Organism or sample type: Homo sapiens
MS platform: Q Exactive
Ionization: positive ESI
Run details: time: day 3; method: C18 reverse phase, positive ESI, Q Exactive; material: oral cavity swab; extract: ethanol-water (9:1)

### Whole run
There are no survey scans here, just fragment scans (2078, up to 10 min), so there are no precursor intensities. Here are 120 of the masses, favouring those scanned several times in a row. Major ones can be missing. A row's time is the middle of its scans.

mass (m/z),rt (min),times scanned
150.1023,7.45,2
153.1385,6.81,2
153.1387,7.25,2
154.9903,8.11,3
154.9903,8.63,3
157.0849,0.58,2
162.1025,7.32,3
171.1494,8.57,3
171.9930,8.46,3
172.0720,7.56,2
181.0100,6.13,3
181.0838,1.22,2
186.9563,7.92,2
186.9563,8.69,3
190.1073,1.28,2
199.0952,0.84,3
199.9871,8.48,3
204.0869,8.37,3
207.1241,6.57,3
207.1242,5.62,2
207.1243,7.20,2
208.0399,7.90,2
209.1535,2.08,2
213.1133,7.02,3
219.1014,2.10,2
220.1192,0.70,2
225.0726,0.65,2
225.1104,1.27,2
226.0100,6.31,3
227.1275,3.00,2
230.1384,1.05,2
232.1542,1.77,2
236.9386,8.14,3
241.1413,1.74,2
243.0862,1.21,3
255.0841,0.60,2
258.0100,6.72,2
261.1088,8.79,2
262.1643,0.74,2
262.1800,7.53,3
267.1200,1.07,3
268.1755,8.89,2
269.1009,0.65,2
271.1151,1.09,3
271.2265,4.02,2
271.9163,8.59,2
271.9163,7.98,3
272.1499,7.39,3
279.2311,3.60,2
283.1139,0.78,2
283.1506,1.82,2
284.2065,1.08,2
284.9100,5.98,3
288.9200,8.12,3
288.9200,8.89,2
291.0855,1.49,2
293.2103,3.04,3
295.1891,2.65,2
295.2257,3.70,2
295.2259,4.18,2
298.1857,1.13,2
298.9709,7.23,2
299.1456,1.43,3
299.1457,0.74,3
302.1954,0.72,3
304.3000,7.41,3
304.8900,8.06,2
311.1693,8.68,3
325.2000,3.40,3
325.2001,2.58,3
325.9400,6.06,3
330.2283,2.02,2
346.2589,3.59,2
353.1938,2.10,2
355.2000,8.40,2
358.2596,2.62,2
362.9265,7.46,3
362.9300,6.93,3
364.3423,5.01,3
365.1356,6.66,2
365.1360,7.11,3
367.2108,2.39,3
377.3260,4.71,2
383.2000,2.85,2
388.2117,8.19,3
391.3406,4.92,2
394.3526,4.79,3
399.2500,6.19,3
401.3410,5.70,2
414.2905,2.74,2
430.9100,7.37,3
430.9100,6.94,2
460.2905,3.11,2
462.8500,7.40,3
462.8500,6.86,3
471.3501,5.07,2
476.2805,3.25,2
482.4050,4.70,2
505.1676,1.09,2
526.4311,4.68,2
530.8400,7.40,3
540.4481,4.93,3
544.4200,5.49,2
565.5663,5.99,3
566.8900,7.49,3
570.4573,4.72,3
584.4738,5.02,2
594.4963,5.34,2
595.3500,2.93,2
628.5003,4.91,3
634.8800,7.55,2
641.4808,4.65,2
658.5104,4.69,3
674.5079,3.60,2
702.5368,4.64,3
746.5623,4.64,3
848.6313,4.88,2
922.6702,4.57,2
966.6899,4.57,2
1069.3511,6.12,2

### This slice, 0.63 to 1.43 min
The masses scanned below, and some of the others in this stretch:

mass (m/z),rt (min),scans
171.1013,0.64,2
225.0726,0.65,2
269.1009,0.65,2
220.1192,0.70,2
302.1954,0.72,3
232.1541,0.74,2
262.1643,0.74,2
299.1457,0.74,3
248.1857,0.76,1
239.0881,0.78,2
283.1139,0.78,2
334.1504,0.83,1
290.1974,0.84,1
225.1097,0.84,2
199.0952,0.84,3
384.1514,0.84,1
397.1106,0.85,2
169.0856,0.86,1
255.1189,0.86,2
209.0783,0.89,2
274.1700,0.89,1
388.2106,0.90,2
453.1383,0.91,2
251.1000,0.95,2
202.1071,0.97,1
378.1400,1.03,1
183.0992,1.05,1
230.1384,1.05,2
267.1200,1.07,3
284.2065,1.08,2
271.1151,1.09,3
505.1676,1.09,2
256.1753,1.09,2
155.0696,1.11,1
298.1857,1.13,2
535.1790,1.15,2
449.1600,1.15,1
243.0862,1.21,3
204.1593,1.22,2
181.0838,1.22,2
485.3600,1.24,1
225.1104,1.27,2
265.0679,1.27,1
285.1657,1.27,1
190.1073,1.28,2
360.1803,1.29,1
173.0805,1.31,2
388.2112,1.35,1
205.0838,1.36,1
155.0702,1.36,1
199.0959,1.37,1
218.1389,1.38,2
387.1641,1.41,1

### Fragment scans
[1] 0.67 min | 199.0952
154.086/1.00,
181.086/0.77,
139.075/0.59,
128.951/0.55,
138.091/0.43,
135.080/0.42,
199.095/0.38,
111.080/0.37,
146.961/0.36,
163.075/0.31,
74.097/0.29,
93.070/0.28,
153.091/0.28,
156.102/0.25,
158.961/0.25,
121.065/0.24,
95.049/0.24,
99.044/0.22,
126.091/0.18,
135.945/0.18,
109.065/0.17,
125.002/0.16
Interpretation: C10H15O4+; most likely C10H14O4 as [M+H]+. No structure assigned. This scan alone may not settle the call. (p = 0.81).
Peaks:
199.095 C10H15O4+ (precursor)
181.086 C10H13O3+
163.075 C10H11O2+
153.091 C9H13O2+
139.075 C8H11O2+
135.080 C9H11O+
121.065 C8H9O+
111.080 C7H11O+
109.065 C7H9O+
99.044 C5H7O2+
95.049 C6H7O+
93.070 C7H9+
Candidates for C10H14O4 [M+H]+, with the chance of each:
1-(2-methyl-5-oxooxolan-2-yl)pentane-1,4-dione, CC(=O)CCC(=O)C1(C)CCC(=O)O1, p=0.28
2-(3-carboxy-2-hydroxypropyl)-3-methyl-2-cyclopentenone, CC1=C(CC(O)CC(=O)O)C(=O)CC1, p=0.05
Stagonolide d, CC1OC(=O)CCC(O)C=CC2OC12, p=0.03
other, p=0.64

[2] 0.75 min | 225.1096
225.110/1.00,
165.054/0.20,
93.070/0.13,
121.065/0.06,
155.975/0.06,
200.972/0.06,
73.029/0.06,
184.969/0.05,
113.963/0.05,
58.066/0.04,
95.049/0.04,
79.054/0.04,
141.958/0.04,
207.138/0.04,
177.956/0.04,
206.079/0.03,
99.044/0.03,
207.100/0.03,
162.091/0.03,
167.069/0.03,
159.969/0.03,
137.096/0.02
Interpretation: C10H18NaO4+; most likely C10H18O4 as [M+Na]+. No structure assigned.

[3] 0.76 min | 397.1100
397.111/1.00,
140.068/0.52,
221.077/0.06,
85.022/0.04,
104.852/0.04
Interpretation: Ion formula probably C16H22NaO10+. This scan alone may not settle the call.

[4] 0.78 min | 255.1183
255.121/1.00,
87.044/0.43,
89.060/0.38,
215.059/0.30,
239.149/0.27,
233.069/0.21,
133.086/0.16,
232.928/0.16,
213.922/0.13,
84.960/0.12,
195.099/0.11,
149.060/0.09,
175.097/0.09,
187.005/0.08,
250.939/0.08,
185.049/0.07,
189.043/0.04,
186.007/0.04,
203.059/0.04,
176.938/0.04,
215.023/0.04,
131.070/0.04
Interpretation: Ion formula probably C11H20NaO5+. This scan alone may not settle the call.

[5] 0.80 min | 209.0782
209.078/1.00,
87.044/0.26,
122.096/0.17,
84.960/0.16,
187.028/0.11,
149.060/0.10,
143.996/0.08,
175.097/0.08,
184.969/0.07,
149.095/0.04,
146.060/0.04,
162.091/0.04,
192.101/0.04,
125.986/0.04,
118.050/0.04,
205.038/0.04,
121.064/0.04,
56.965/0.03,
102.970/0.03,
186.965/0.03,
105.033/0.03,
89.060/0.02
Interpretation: Ion formula C9H14NaO4+; adduct and structure open. Another ion of the same compound would help confirm this.

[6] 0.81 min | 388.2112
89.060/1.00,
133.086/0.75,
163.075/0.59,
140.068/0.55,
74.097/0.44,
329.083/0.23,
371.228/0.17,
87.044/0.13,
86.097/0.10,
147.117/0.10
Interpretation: Ion formula probably C22H30NO5+. (p = 0.64).
Peaks:
163.075 C10H11O2+
147.117 C11H15+
87.044 C4H7O2+
86.097 C5H12N+
74.097 C4H12N+

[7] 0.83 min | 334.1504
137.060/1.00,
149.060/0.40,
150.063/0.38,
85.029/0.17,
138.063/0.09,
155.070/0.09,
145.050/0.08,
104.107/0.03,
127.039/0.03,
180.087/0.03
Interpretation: [M+NH4]+ of C14H20O8; probably 2-Hydroxy-4-(2-hydroxyethyl)phenyl-beta-D-glucopyranoside, OCCc1ccc(OC2OC(CO)C(O)C(O)C2O)c(O)c1 or a near isomer. (p = 0.79).
Peaks:
155.070 C8H11O3+
149.060 C9H9O2+
145.050 C6H9O4+
137.060 C8H9O2+
85.029 C4H5O2+

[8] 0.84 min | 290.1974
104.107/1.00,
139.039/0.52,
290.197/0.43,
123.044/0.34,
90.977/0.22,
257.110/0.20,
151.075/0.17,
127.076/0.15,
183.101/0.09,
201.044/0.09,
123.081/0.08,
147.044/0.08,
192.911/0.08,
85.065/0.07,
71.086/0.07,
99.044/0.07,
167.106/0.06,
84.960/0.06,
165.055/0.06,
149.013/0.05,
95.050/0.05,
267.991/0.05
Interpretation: Ion formula probably C14H28NO5+. This scan alone may not settle the call. (p = 0.78).
Peaks:
290.197 C14H28NO5+ (precursor)
151.075 C9H11O2+
147.044 C9H7O2+
139.039 C7H7O3+
127.076 C7H11O2+
123.081 C8H11O+
123.044 C7H7O2+
104.107 C5H14NO+
99.044 C5H7O2+
95.050 C6H7O+
85.065 C5H9O+
71.086 C5H11+

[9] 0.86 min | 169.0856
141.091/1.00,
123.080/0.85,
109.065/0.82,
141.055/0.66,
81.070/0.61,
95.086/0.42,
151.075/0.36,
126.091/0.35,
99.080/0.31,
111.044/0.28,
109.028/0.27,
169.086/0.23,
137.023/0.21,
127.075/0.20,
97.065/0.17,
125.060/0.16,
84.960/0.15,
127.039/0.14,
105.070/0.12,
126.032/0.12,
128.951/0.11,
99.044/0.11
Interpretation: Ion formula C9H13O3+; adduct and structure open. (p = 1.00).
Peaks:
169.086 C9H13O3+ (precursor)
151.075 C9H11O2+
141.091 C8H13O2+
141.055 C7H9O3+
127.075 C7H11O2+
127.039 C6H7O3+
126.032 C6H6O3+•
125.060 C7H9O2+
123.080 C8H11O+
111.044 C6H7O2+
109.065 C7H9O+
109.028 C6H5O2+
105.070 C8H9+
99.080 C6H11O+
99.044 C5H7O2+
97.065 C6H9O+
95.086 C7H11+
81.070 C6H9+

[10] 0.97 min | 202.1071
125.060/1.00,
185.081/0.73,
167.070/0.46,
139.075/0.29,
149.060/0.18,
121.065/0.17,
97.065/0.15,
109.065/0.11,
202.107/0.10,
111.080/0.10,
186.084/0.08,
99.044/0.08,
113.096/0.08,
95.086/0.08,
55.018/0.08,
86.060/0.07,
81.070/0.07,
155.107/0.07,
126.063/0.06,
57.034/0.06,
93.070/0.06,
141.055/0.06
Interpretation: Ion formula C9H16NO4+; adduct and structure open. (p = 1.00).
Peaks:
202.107 C9H16NO4+ (precursor)
185.081 C9H13O4+
167.070 C9H11O3+
149.060 C9H9O2+
141.055 C7H9O3+
139.075 C8H11O2+
125.060 C7H9O2+
121.065 C8H9O+
113.096 C7H13O+
111.080 C7H11O+
109.065 C7H9O+
99.044 C5H7O2+
97.065 C6H9O+
95.086 C7H11+
93.070 C7H9+
81.070 C6H9+
57.034 C3H5O+
55.018 C3H3O+

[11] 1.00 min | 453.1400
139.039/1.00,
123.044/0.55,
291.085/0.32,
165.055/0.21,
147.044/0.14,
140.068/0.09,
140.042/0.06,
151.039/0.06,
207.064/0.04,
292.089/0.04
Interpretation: C21H25O11+; most likely C21H24O11 as [M+H]+. No structure assigned. (p = 0.99).
Peaks:
291.085 C15H15O6+
165.055 C9H9O3+
151.039 C8H7O3+
147.044 C9H7O2+
139.039 C7H7O3+
123.044 C7H7O2+
Candidates for C21H24O11 [M+H]+, with the chance of each:
Catechin 7-O-glucopyranoside, OCC1OC(Oc2cc(O)c3c(c2)OC(c2ccc(O)c(O)c2)C(O)C3)C(O)C(O)C1O, p=0.50
Catechin-5-O-glucoside, OCC1OC(Oc2cc(O)cc3c2CC(O)C(c2ccc(O)c(O)c2)O3)C(O)C(O)C1O, p=0.17
Catechin 4'-O-glucopyranoside, OCC1OC(Oc2ccc(C3Oc4cc(O)cc(O)c4CC3O)cc2O)C(O)C(O)C1O, p=0.07
Catechin 3'-glucoside, OCC1OC(Oc2cc(C3Oc4cc(O)cc(O)c4CC3O)ccc2O)C(O)C(O)C1O, p=0.05
other, p=0.21

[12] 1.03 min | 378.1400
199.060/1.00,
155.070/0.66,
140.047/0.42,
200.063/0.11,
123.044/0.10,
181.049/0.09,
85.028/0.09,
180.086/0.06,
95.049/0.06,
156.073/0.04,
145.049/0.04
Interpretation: Glucosyringic acid, COc1cc(C(=O)O)cc(OC)c1OC1OC(CO)C(O)C(O)C1O or a close isomer (C15H20O10, [M+NH4]+). (p = 0.94).
Peaks:
199.060 C9H11O5+
181.049 C9H9O4+
180.086 C6H14NO5+
155.070 C8H11O3+
145.049 C6H9O4+
140.047 C7H8O3+•
123.044 C7H7O2+
95.049 C6H7O+
85.028 C4H5O2+
Candidates for C15H20O10 [M+NH4]+, with the chance of each:
Glucosyringic acid, COc1cc(C(=O)O)cc(OC)c1OC1OC(CO)C(O)C(O)C1O, p=0.40
Benzoic acid + 1O, 2MeO, O-Hex, COc1cc(C(=O)OC2OC(CO)C(O)C(O)C2O)cc(OC)c1O, p=0.12
other, p=0.48

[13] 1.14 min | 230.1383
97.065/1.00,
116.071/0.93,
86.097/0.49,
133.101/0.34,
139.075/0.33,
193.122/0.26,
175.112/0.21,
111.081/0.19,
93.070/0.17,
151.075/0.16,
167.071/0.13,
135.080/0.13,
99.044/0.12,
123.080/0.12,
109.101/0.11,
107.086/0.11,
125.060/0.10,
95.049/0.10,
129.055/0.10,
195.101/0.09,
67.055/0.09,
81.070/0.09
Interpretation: Ion formula C11H20NO4+; adduct and structure open. (p = 1.00).
Peaks:
195.101 C11H15O3+
167.071 C9H11O3+
151.075 C9H11O2+
139.075 C8H11O2+
135.080 C9H11O+
133.101 C10H13+
129.055 C6H9O3+
125.060 C7H9O2+
123.080 C8H11O+
111.081 C7H11O+
109.101 C8H13+
107.086 C8H11+
99.044 C5H7O2+
97.065 C6H9O+
95.049 C6H7O+
93.070 C7H9+
81.070 C6H9+
67.055 C5H7+

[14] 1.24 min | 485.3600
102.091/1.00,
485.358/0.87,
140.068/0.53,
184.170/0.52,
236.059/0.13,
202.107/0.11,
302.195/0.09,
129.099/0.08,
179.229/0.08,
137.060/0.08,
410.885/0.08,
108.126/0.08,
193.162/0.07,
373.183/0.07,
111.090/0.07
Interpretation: C26H49N2O6+; most likely C26H48N2O6 as [M+H]+. No structure assigned. (p = 0.83).
Peaks:
485.358 C26H49N2O6+ (precursor)
302.195 C15H28NO5+
202.107 C9H16NO4+
184.170 C11H22NO+
137.060 C8H9O2+
102.091 C5H12NO+
Candidates for C26H48N2O6 [M+H]+, with the chance of each:
CC1(C)CC(OC(=O)CCC(=O)OC2CC(C)(C)N(CCO)C(C)(C)C2)CC(C)(C)N1CCO, p=0.46
CCON1C(C)(C)CC(OC(=O)CCC(=O)OC2CC(C)(C)N(OCC)C(C)(C)C2)CC1(C)C, p=0.11
CC1(C)CC(C(CC(=O)O)(C(=O)O)C2CC(C)(C)N(CCO)C(C)(C)C2)CC(C)(C)N1CCO, p=0.04
CC(C)C1CC(OC(=O)CCC(=O)OC2CC(C(C)C)N(O)C(C(C)C)C2)CC(C(C)C)N1O, p=0.03
CC(O)N1C(C)(C)CC(OC(=O)CCC(=O)OC2CC(C)(C)N(C(C)O)C(C)(C)C2)CC1(C)C, p=0.03
other, p=0.33

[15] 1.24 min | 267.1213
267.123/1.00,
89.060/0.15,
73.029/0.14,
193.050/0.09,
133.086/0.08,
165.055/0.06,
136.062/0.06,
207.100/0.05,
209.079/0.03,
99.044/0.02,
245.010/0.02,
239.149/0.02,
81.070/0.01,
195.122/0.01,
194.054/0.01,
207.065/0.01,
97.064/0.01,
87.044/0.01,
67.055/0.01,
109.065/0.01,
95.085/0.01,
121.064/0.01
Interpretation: Losses from the precursor: C2H4O2 to 207.100. Small ions: 95.085 C7H11+, 89.060 C4H9O2+, 87.044 C4H7O2+, 81.070 C6H9+, 73.029 C3H5O2+, 67.055 C5H7+. Often a marker: 89.060 (polyethylene glycol unit); isomers are possible.

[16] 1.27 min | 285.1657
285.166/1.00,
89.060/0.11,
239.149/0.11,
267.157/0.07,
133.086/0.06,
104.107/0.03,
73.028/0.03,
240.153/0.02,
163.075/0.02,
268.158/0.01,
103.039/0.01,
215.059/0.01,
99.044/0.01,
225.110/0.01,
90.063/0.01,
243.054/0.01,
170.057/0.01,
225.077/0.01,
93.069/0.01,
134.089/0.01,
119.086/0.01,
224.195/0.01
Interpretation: Formula candidates: C10H25N2O7+ 0.84. Top candidate: [M+H]+ of C10H24N2O7. Under C10H25N2O7+: fragment formulas: 267.157 C10H23N2O6+, 133.086 C6H13O3+, 119.086 C9H11+, 104.107 C5H14NO+, 103.039 C4H7O3+, 99.044 C5H7O2+, 93.069 C7H9+, 89.060 C4H9O2+, 73.028 C3H5O2+. Losses from the precursor: H2O to 267.157.

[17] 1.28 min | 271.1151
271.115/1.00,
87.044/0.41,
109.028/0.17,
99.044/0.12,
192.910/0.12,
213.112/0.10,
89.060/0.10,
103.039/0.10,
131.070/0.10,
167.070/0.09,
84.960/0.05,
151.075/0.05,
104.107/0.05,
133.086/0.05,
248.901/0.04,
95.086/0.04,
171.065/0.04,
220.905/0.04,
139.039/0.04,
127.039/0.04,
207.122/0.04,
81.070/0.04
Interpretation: Ion formula probably C11H20NaO6+. Another ion of the same compound would help confirm this. (p = 0.90).
Peaks:
271.115 C11H20NaO6+ (precursor)
213.112 C11H17O4+
207.122 C9H19O5+
171.065 C8H11O4+
167.070 C9H11O3+
151.075 C9H11O2+
139.039 C7H7O3+
133.086 C6H13O3+
131.070 C6H11O3+
127.039 C6H7O3+
109.028 C6H5O2+
103.039 C4H7O3+
99.044 C5H7O2+
95.086 C7H11+
89.060 C4H9O2+
87.044 C4H7O2+
81.070 C6H9+

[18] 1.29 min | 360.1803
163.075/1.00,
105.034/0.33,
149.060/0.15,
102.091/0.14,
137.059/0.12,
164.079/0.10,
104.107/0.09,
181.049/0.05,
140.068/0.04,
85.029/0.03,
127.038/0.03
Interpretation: [M+NH4]+ of C20H22O5; best candidate, uncertain: Di(propylene glycol) dibenzoate, CC(COCC(C)OC(=O)c1ccccc1)OC(=O)c1ccccc1. (p = 0.60).
Peaks:
181.049 C9H9O4+
163.075 C10H11O2+
149.060 C9H9O2+
137.059 C8H9O2+
105.034 C7H5O+
Candidates for C20H22O5 [M+NH4]+, with the chance of each:
Di(propylene glycol) dibenzoate, CC(COCC(C)OC(=O)c1ccccc1)OC(=O)c1ccccc1, p=0.60
2-(2-benzoyloxypropoxy)propyl benzoate, CC(COC(=O)c1ccccc1)OCC(C)OC(=O)c1ccccc1, p=0.14
2-(1-benzoyloxypropan-2-yloxy)propyl benzoate, CC(COC(=O)c1ccccc1)OC(C)COC(=O)c1ccccc1, p=0.06
3-(3-benzoyloxypropoxy)propyl benzoate, O=C(OCCCOCCCOC(=O)c1ccccc1)c1ccccc1, p=0.04
other, p=0.16

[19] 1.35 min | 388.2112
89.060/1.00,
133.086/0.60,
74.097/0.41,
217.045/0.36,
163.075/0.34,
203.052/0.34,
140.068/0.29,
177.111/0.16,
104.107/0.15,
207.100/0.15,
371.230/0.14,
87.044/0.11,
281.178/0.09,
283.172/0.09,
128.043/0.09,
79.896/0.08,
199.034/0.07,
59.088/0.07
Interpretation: Ion formula probably C22H30NO5+. This scan alone may not settle the call. (p = 0.75).
Peaks:
163.075 C10H11O2+
104.107 C5H14NO+
87.044 C4H7O2+
74.097 C4H12N+

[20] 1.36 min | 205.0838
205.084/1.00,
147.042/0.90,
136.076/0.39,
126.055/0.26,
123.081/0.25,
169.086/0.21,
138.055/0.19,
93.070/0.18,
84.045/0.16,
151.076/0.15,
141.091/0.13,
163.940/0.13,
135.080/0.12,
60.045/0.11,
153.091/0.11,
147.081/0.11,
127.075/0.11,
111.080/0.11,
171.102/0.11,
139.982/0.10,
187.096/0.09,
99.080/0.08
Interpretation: Ion formula probably C10H14NaO3+. (p = 0.65).
Peaks:
205.084 C10H14NaO3+ (precursor)
169.086 C9H13O3+
153.091 C9H13O2+
151.076 C9H11O2+
147.081 C10H11O+
147.042 C7H8NaO2+
141.091 C8H13O2+
135.080 C9H11O+
127.075 C7H11O2+
123.081 C8H11O+
111.080 C7H11O+
99.080 C6H11O+
93.070 C7H9+
Candidates for C10H14O3 [M+Na]+, with the chance of each:
2,2,6-trimethyl-7,7a-dihydro-3aH-1,3-benzodioxol-4-one, CC1=CC(=O)C2OC(C)(C)OC2C1, p=0.05
2,2-dimethyl-4,4a,8,8a-tetrahydro-1,3-benzodioxin-5-one, CC1(C)OCC2C(=O)C=CCC2O1, p=0.04
2,2,3a-trimethyl-4,7a-dihydro-1,3-benzodioxol-5-one, CC1(C)OC2C=CC(=O)CC2(C)O1, p=0.03
other, p=0.88

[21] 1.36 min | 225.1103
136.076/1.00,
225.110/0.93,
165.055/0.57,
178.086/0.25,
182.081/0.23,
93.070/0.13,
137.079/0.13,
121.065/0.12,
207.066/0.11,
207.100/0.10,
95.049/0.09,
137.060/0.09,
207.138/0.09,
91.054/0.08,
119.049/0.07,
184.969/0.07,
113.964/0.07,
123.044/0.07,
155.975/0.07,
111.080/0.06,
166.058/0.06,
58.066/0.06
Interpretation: Ion formula C10H18NaO4+; adduct and structure open. This scan alone may not settle the call. Some main peaks are unassigned, so the spectrum may be mixed.

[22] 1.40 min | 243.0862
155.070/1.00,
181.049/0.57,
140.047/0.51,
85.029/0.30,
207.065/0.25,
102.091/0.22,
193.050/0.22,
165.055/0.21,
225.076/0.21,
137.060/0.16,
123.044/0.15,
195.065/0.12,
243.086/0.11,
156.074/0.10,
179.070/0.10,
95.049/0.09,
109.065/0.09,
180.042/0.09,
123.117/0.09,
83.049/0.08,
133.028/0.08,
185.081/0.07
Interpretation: [M+H]+ of C11H14O6; best candidate, uncertain: 2,3-dihydroxy-1-(4-hydroxy-3,5-dimethoxyphenyl)propan-1-one, COc1cc(C(=O)C(O)CO)cc(OC)c1O. (p = 0.58).
Peaks:
243.086 C11H15O6+ (precursor)
225.076 C11H13O5+
207.065 C11H11O4+
195.065 C10H11O4+
193.050 C10H9O4+
185.081 C9H13O4+
181.049 C9H9O4+
179.070 C10H11O3+
165.055 C9H9O3+
155.070 C8H11O3+
140.047 C7H8O3+•
137.060 C8H9O2+
133.028 C8H5O2+
123.044 C7H7O2+
109.065 C7H9O+
95.049 C6H7O+
85.029 C4H5O2+
83.049 C5H7O+
Candidates for C11H14O6 [M+H]+, with the chance of each:
2,3-dihydroxy-1-(4-hydroxy-3,5-dimethoxyphenyl)propan-1-one, COc1cc(C(=O)C(O)CO)cc(OC)c1O, p=0.58
methyl 2-hydroxy-2-(4-hydroxy-3,5-dimethoxyphenyl)acetate, COC(=O)C(O)c1cc(OC)c(O)c(OC)c1, p=0.03
other, p=0.39

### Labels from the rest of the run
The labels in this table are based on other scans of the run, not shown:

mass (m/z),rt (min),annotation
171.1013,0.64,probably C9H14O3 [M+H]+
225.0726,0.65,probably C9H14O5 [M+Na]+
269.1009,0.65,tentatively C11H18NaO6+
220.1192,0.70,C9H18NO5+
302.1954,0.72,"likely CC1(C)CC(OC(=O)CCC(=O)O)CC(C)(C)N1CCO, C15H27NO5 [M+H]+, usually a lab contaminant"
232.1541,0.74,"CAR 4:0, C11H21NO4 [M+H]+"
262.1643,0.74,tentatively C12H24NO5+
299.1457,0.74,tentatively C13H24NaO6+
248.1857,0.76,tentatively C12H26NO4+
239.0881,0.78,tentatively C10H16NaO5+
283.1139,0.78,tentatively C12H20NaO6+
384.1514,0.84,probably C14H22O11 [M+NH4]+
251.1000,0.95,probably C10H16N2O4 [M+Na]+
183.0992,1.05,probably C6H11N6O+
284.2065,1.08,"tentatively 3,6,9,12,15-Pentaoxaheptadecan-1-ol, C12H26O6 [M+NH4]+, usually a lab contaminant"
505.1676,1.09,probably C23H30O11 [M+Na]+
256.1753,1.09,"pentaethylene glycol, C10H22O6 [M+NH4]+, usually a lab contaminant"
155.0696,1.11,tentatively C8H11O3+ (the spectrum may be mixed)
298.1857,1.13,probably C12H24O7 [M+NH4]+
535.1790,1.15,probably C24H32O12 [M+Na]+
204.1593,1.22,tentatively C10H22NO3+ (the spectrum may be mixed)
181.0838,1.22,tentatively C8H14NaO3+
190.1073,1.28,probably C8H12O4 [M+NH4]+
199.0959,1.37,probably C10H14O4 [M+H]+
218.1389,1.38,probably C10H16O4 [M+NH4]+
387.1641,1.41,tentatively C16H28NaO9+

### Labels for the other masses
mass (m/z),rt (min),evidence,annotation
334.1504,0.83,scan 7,"likely 2-Hydroxy-4-(2-hydroxyethyl)phenyl-beta-D-glucopyranoside or an isomer, C14H20O8 [M+NH4]+"
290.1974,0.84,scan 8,tentatively C14H28NO5+
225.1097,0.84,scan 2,probably C10H18O4 [M+Na]+
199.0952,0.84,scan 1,probably C10H14O4 [M+H]+
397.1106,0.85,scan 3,tentatively C16H22NaO10+
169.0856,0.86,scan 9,C9H13O3+
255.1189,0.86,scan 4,tentatively C11H20NaO5+
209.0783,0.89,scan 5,probably C9H14NaO4+
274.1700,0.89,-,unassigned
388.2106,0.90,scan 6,tentatively C22H30NO5+
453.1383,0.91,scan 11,probably C21H24O11 [M+H]+
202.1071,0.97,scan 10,C9H16NO4+
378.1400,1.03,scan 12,"Glucosyringic acid or an isomer, C15H20O10 [M+NH4]+"
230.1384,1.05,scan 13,C11H20NO4+
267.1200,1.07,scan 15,unassigned
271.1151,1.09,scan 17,tentatively C11H20NaO6+
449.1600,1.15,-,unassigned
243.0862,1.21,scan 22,"tentatively 2,3-dihydroxy-1-(4-hydroxy-3,5-dimethoxyphenyl)propan-1-one, C11H14O6 [M+H]+"
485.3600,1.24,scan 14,probably C26H48N2O6 [M+H]+
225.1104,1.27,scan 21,probably C10H18NaO4+ (the spectrum may be mixed)
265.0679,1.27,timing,probably [M+Na]+ of the molecule that gives 243.0862 (C11H14O6)
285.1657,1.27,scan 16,unassigned
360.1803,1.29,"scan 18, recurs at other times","tentatively Di(propylene glycol) dibenzoate, C20H22O5 [M+NH4]+, usually a lab contaminant (perhaps background, or a peak's tail)"
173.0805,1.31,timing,probably [M+H]+ of the molecule that gives 190.1073 (C8H12O4)
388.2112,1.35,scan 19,tentatively C22H30NO5+
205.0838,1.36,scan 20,tentatively C10H14NaO3+
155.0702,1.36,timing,probably [M+H-H2O]+ of the molecule that gives 190.1073 (C8H12O4)

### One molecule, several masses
- At 1.21 min, 2 masses probably come from one molecule, tentatively 2,3-dihydroxy-1-(4-hydroxy-3,5-dimethoxyphenyl)propan-1-one (C11H14O6): 243.0862 [M+H]+ and 265.0679 [M+Na]+.
- At 1.28 min, 3 masses probably come from one molecule, C8H12O4: 190.1073 [M+NH4]+, 173.0805 [M+H]+ and 155.0702 [M+H-H2O]+.